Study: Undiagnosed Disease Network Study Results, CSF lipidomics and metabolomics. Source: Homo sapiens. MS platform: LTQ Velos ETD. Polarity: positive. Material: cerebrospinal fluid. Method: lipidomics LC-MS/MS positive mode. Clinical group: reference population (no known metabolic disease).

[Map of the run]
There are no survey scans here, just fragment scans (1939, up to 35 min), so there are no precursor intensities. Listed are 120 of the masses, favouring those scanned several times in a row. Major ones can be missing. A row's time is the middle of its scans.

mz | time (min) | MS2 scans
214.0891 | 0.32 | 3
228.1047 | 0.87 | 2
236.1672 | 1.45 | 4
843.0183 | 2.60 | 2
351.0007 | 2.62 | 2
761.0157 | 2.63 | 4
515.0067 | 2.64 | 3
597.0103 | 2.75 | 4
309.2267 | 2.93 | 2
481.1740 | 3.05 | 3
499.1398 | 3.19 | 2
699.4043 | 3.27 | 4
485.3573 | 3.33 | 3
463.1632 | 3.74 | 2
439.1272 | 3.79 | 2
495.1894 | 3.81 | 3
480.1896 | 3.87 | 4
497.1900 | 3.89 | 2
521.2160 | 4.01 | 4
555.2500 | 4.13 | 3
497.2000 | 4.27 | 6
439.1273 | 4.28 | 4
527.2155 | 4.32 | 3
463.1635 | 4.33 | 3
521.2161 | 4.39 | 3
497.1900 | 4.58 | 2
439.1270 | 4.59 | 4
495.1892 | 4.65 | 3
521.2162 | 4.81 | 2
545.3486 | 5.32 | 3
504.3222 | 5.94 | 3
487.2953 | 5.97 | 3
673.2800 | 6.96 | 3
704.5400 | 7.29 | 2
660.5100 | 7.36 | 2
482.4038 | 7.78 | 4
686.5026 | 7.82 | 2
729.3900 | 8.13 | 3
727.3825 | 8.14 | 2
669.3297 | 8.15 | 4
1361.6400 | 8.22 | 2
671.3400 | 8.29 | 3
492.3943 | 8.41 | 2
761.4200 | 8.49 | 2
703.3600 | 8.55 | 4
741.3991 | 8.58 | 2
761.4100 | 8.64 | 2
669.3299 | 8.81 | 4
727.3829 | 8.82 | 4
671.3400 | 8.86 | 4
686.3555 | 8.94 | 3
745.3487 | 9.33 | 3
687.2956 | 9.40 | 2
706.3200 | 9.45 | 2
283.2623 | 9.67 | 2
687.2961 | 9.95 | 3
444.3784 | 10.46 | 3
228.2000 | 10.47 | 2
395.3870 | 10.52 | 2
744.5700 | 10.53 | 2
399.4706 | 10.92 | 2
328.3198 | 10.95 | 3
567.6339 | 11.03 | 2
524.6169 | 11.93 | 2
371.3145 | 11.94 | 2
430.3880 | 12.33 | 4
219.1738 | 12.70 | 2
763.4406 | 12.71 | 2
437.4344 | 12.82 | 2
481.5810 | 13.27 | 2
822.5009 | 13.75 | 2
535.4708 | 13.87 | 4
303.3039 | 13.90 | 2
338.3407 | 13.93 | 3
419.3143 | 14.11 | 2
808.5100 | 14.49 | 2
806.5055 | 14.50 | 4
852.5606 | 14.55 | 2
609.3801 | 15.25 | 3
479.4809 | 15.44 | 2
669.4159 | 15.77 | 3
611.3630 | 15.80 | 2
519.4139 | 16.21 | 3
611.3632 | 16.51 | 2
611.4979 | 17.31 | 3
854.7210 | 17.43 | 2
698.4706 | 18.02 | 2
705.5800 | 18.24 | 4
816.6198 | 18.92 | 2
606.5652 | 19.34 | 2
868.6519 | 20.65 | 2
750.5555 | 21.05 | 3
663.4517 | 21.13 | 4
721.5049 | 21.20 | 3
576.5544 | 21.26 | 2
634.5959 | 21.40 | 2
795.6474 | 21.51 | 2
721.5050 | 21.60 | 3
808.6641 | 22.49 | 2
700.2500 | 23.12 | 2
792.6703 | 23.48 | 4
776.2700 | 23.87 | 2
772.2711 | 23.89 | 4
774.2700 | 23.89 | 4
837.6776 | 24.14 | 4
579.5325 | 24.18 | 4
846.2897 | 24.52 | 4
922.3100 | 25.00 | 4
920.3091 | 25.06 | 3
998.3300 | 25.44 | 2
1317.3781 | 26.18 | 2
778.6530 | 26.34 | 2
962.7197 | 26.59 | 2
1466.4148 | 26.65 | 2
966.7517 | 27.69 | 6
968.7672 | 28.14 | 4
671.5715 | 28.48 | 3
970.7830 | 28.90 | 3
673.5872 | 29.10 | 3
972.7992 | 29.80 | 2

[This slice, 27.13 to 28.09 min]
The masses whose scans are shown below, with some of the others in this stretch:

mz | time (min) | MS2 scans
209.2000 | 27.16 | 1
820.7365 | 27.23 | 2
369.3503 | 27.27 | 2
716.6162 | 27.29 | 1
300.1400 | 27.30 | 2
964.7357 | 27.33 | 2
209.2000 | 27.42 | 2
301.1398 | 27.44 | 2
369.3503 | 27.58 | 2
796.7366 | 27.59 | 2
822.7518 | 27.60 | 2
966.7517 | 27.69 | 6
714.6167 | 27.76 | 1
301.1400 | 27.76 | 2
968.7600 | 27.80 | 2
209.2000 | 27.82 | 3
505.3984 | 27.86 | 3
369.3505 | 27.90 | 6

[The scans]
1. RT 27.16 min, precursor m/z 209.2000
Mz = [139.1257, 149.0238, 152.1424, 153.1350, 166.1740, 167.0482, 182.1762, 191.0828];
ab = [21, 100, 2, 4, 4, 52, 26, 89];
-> Composition C13H25N2+; not identified further. A better scan would help confirm this. Much of the strong signal is not assigned to this ion.

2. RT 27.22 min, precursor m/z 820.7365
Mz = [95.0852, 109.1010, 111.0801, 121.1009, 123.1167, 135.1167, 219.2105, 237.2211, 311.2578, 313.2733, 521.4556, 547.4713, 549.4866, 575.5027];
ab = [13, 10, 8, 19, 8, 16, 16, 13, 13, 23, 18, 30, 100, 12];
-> Level 3: TG 48:2 | C51H94O6 | [M+NH4]+.
Peaks:
95.0852 C7H11+
109.1010 C8H13+
111.0801 C7H11O+
121.1009 C9H13+
123.1167 C9H15+
135.1167 C10H15+
219.2105 C16H27+
237.2211 C16H29O+
311.2578 C19H35O3+
313.2733 C19H37O3+
521.4556 C33H61O4+
547.4713 C35H63O4+
549.4866 C35H65O4+
575.5027 C37H67O4+

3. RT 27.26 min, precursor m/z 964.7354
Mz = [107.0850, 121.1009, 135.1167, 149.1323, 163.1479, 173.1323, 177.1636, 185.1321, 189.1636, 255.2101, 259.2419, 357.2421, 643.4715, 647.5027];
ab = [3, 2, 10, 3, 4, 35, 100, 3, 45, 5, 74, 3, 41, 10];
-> Tentative composition C63H98NO6+. Confidence 0.51.
Peaks:
135.1167 C10H15+
163.1479 C12H19+
173.1323 C13H17+
177.1636 C13H21+
189.1636 C14H21+
255.2101 C19H27+
259.2419 C19H31+
643.4715 C43H63O4+
647.5027 C43H67O4+

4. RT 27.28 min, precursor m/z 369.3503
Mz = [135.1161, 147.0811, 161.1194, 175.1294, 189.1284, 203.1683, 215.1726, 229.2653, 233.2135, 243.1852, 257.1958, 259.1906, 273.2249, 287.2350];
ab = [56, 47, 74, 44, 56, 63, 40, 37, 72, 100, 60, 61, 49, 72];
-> Tentative composition C27H45+. A better scan would help confirm this. Much of the strong signal is not assigned to this ion.

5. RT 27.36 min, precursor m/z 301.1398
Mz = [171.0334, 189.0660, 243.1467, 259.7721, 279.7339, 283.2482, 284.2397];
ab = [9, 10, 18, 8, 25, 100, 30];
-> Tentative composition C16H22NaO4+. A better scan would help confirm this.

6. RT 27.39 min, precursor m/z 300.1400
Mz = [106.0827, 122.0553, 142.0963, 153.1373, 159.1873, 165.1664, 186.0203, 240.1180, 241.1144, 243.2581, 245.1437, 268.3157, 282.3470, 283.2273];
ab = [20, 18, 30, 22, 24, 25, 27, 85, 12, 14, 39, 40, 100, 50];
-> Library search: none. Formula: undetermined. Mass differences fit C2H4O2 to 240.1180.

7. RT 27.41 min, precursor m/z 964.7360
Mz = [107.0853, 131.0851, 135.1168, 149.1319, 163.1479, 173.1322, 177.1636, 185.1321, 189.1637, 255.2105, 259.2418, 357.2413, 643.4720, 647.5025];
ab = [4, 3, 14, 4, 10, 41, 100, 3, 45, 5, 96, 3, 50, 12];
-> Tentative composition C63H98NO6+. Confidence 0.51.
Peaks:
135.1168 C10H15+
149.1319 C11H17+
163.1479 C12H19+
173.1322 C13H17+
177.1636 C13H21+
189.1637 C14H21+
255.2105 C19H27+
259.2418 C19H31+
643.4720 C43H63O4+
647.5025 C43H67O4+

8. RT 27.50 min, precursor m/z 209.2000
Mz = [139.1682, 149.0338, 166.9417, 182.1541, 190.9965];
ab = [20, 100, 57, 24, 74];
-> Composition C13H25N2+; not identified further. A better scan would help confirm this. Much of the strong signal is not assigned to this ion.

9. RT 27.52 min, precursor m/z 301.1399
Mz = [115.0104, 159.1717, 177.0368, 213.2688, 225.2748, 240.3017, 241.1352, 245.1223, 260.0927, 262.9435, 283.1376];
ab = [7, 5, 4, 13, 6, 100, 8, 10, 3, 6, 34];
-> Tentative composition C16H22NaO4+. A better scan would help confirm this.

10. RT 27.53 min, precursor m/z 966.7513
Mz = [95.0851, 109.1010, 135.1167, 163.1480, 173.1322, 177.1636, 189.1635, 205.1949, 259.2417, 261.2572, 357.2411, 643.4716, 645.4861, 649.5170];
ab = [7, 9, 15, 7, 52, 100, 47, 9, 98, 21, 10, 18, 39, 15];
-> [M+NH4]+ of TG 60:13, C63H96O6 (rule-based lipid annotation).
Peaks:
95.0851 C7H11+
109.1010 C8H13+
135.1167 C10H15+
163.1480 C12H19+
173.1322 C13H17+
177.1636 C13H21+
189.1635 C14H21+
205.1949 C15H25+
259.2417 C19H31+
261.2572 C19H33+
357.2411 C23H33O3+
643.4716 C43H63O4+
645.4861 C43H65O4+
649.5170 C43H69O4+

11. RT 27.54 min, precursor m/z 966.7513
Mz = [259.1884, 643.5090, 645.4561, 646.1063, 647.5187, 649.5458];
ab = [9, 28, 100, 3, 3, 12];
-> Tentative composition C63H100NO6+.
Peaks:
259.1884 C14H27O4+
643.5090 C44H67O3+
645.4561 C42H61O5+
649.5458 C40H73O6+

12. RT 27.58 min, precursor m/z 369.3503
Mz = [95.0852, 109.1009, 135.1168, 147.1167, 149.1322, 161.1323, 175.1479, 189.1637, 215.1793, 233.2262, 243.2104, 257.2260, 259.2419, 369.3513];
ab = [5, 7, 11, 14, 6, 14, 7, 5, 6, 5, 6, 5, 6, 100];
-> Composition C27H45+; not identified further. Confidence 1.00. Class: Steroids and steroid derivatives.
Peaks:
95.0852 C7H11+
109.1009 C8H13+
135.1168 C10H15+
147.1167 C11H15+
149.1322 C11H17+
161.1323 C12H17+
175.1479 C13H19+
189.1637 C14H21+
215.1793 C16H23+
233.2262 C17H29+
243.2104 C18H27+
257.2260 C19H29+
259.2419 C19H31+
369.3513 C27H45+ precursor

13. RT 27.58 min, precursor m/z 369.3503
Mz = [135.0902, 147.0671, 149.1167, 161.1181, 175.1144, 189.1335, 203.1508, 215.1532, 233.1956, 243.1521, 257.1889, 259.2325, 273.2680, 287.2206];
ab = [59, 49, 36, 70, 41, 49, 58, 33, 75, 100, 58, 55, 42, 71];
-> Composition C27H45+; not identified further. A better scan would help confirm this. Much of the strong signal is not assigned to this ion.

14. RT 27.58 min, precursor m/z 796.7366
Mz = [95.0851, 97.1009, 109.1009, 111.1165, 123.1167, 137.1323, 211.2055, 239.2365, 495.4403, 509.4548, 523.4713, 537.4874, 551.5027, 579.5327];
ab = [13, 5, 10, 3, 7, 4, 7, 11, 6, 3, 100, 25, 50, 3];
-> [M+NH4]+ of TG 46:0, C49H94O6 (rule-based lipid annotation).
Peaks:
95.0851 C7H11+
97.1009 C7H13+
109.1009 C8H13+
123.1167 C9H15+
137.1323 C10H17+
211.2055 C14H27O+
239.2365 C16H31O+
495.4403 C31H59O4+
523.4713 C33H63O4+
537.4874 C34H65O4+
551.5027 C35H67O4+

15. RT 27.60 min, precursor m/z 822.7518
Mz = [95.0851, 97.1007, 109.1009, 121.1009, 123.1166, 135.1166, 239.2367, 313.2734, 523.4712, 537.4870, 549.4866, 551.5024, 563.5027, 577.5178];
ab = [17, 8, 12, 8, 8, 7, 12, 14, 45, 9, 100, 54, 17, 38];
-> Lipid: TG 48:1 (C51H96O6, [M+NH4]+).
Peaks:
95.0851 C7H11+
97.1007 C7H13+
109.1009 C8H13+
121.1009 C9H13+
123.1166 C9H15+
135.1166 C10H15+
239.2367 C16H31O+
313.2734 C19H37O3+
523.4712 C33H63O4+
537.4870 C34H65O4+
549.4866 C35H65O4+
551.5024 C35H67O4+
563.5027 C36H67O4+
577.5178 C37H69O4+

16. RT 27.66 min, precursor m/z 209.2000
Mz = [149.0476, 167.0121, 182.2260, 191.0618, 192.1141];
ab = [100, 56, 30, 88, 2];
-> Composition C13H25N2+; not identified further. A better scan would help confirm this. Much of the strong signal is not assigned to this ion.

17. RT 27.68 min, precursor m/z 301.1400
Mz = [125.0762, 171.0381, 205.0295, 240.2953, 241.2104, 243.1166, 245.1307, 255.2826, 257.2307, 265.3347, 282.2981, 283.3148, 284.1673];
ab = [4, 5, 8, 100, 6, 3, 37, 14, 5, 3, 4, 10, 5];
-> Tentative composition C16H22NaO4+. A better scan would help confirm this.

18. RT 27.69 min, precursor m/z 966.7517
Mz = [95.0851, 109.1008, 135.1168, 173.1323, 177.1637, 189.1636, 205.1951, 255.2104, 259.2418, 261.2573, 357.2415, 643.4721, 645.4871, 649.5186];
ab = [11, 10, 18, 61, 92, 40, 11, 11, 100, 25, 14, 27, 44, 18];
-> Ion C63H100NO6+, likely [M+NH4]+ of C63H96O6; structure open. Confidence 0.77.
Peaks:
95.0851 C7H11+
109.1008 C8H13+
135.1168 C10H15+
173.1323 C13H17+
177.1637 C13H21+
189.1636 C14H21+
205.1951 C15H25+
255.2104 C19H27+
259.2418 C19H31+
261.2573 C19H33+
357.2415 C23H33O3+
643.4721 C43H63O4+
645.4871 C43H65O4+
649.5186 C43H69O4+

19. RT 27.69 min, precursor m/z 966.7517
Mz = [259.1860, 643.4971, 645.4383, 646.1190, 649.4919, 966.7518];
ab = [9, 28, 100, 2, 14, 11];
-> Tentative composition C63H100NO6+. A better scan would help confirm this. Confidence 0.76.
Peaks:
643.4971 C40H67O6+
966.7518 C63H100NO6+ precursor

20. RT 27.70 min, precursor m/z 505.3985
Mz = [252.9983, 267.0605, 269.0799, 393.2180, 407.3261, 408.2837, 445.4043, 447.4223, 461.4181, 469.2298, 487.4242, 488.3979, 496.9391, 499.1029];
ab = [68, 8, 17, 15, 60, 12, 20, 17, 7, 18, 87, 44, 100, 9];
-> Tentative composition C30H53N2O4+. A better scan would help confirm this.

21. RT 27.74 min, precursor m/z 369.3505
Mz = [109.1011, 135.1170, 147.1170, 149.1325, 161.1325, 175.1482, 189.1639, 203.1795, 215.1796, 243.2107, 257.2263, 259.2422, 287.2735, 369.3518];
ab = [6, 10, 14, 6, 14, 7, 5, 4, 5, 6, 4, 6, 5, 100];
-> Composition C27H45+; not identified further. Confidence 1.00. Class: Steroids and steroid derivatives.
Peaks:
109.1011 C8H13+
135.1170 C10H15+
147.1170 C11H15+
149.1325 C11H17+
161.1325 C12H17+
175.1482 C13H19+
189.1639 C14H21+
203.1795 C15H23+
215.1796 C16H23+
243.2107 C18H27+
257.2263 C19H29+
259.2422 C19H31+
287.2735 C21H35+
369.3518 C27H45+ precursor

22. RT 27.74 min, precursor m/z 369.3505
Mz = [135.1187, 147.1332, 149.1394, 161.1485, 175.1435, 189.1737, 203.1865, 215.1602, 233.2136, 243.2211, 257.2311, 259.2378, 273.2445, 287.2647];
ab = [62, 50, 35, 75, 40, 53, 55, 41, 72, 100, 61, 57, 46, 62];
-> Tentative composition C27H45+. A better scan would help confirm this. Much of the strong signal is not assigned to this ion.

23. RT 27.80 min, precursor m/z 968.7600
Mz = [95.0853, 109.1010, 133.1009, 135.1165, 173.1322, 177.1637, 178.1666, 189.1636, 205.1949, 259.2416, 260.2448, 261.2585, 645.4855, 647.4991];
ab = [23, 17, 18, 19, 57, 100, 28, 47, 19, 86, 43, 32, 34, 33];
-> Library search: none. Formula: undetermined.

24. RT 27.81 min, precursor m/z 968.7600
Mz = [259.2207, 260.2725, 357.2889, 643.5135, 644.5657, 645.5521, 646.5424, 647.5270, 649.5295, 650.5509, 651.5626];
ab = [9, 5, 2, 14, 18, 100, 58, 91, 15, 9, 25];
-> Tentative composition C63H100NO6+. What was isolated is the M+2 isotope of that ion. Confidence 0.63.

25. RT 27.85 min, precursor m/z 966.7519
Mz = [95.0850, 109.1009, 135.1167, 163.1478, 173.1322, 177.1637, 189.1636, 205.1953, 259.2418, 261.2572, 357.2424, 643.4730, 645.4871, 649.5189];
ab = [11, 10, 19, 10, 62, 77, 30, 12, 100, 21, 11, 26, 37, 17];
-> Ion C63H100NO6+, likely [M+NH4]+ of C63H96O6; structure open. Confidence 0.77.
Peaks:
95.0850 C7H11+
109.1009 C8H13+
135.1167 C10H15+
163.1478 C12H19+
173.1322 C13H17+
177.1637 C13H21+
189.1636 C14H21+
205.1953 C15H25+
259.2418 C19H31+
261.2572 C19H33+
357.2424 C23H33O3+
643.4730 C43H63O4+
645.4871 C43H65O4+
649.5189 C43H69O4+

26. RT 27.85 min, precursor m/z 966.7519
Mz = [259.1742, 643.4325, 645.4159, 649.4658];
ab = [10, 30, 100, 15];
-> Ion C63H100NO6+, likely [M+NH4]+ of C63H96O6; structure open. A better scan would help confirm this. Confidence 0.72.
Peaks:
643.4325 C42H59O5+
645.4159 C41H57O6+
649.4658 C45H61O3+

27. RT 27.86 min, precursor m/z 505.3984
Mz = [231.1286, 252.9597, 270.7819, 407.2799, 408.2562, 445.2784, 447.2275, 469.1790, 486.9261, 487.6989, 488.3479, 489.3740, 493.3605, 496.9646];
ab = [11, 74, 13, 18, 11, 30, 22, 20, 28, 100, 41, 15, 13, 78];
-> Tentative composition C30H53N2O4+. A better scan would help confirm this. Much of the strong signal is not assigned to this ion.

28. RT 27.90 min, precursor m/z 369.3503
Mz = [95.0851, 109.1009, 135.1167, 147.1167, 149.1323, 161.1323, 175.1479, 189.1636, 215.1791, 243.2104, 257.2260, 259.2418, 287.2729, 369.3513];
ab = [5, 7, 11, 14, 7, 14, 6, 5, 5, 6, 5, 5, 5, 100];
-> Composition C27H45+; not identified further. Confidence 1.00. Class: Steroids and steroid derivatives.
Peaks:
95.0851 C7H11+
109.1009 C8H13+
135.1167 C10H15+
147.1167 C11H15+
149.1323 C11H17+
161.1323 C12H17+
175.1479 C13H19+
189.1636 C14H21+
215.1791 C16H23+
243.2104 C18H27+
257.2260 C19H29+
259.2418 C19H31+
287.2729 C21H35+
369.3513 C27H45+ precursor

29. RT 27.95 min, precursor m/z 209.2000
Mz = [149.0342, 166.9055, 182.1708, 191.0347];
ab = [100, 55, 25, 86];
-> Composition C13H25N2+; not identified further. A better scan would help confirm this. Much of the strong signal is not assigned to this ion.

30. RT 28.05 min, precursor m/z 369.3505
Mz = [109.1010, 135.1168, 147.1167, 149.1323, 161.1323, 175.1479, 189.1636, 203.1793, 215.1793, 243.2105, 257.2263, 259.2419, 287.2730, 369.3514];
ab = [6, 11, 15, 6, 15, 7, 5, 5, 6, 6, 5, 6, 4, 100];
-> Composition C27H45+; not identified further. Confidence 1.00. Class: Steroids and steroid derivatives.
Peaks:
109.1010 C8H13+
135.1168 C10H15+
147.1167 C11H15+
149.1323 C11H17+
161.1323 C12H17+
175.1479 C13H19+
189.1636 C14H21+
203.1793 C15H23+
215.1793 C16H23+
243.2105 C18H27+
257.2263 C19H29+
259.2419 C19H31+
287.2730 C21H35+
369.3514 C27H45+ precursor

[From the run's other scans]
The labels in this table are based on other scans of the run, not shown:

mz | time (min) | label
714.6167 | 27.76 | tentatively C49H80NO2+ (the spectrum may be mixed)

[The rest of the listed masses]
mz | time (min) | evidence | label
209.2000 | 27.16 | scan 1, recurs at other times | probably C13H25N2+ (the spectrum may be mixed) (perhaps background, or a peak's tail)
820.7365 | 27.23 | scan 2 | TG 48:2, C51H94O6 [M+NH4]+
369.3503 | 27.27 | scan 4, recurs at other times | tentatively C27H45+ (the spectrum may be mixed) (perhaps background, or a peak's tail)
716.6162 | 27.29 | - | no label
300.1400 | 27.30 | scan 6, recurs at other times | no label (perhaps background, or a peak's tail)
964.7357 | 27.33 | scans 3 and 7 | tentatively C63H98NO6+
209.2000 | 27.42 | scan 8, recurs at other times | probably C13H25N2+ (the spectrum may be mixed) (perhaps background, or a peak's tail)
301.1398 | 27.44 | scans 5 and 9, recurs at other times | tentatively C16H22NaO4+ (perhaps background, or a peak's tail)
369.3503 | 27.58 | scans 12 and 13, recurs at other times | C27H45+ (perhaps background, or a peak's tail)
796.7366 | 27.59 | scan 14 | TG 46:0, C49H94O6 [M+NH4]+
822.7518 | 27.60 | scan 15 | TG 48:1, C51H96O6 [M+NH4]+
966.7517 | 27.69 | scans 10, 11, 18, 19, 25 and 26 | TG 60:13, C63H96O6 [M+NH4]+
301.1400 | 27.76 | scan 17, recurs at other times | tentatively C16H22NaO4+ (perhaps background, or a peak's tail)
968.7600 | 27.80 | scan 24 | perhaps an isotope peak of C63H100NO6+
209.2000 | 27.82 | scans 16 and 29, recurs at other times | probably C13H25N2+ (the spectrum may be mixed) (perhaps background, or a peak's tail)
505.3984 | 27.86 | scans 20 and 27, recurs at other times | tentatively C30H53N2O4+ (perhaps background, or a peak's tail)
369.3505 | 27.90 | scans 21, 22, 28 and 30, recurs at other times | C27H45+ (perhaps background, or a peak's tail)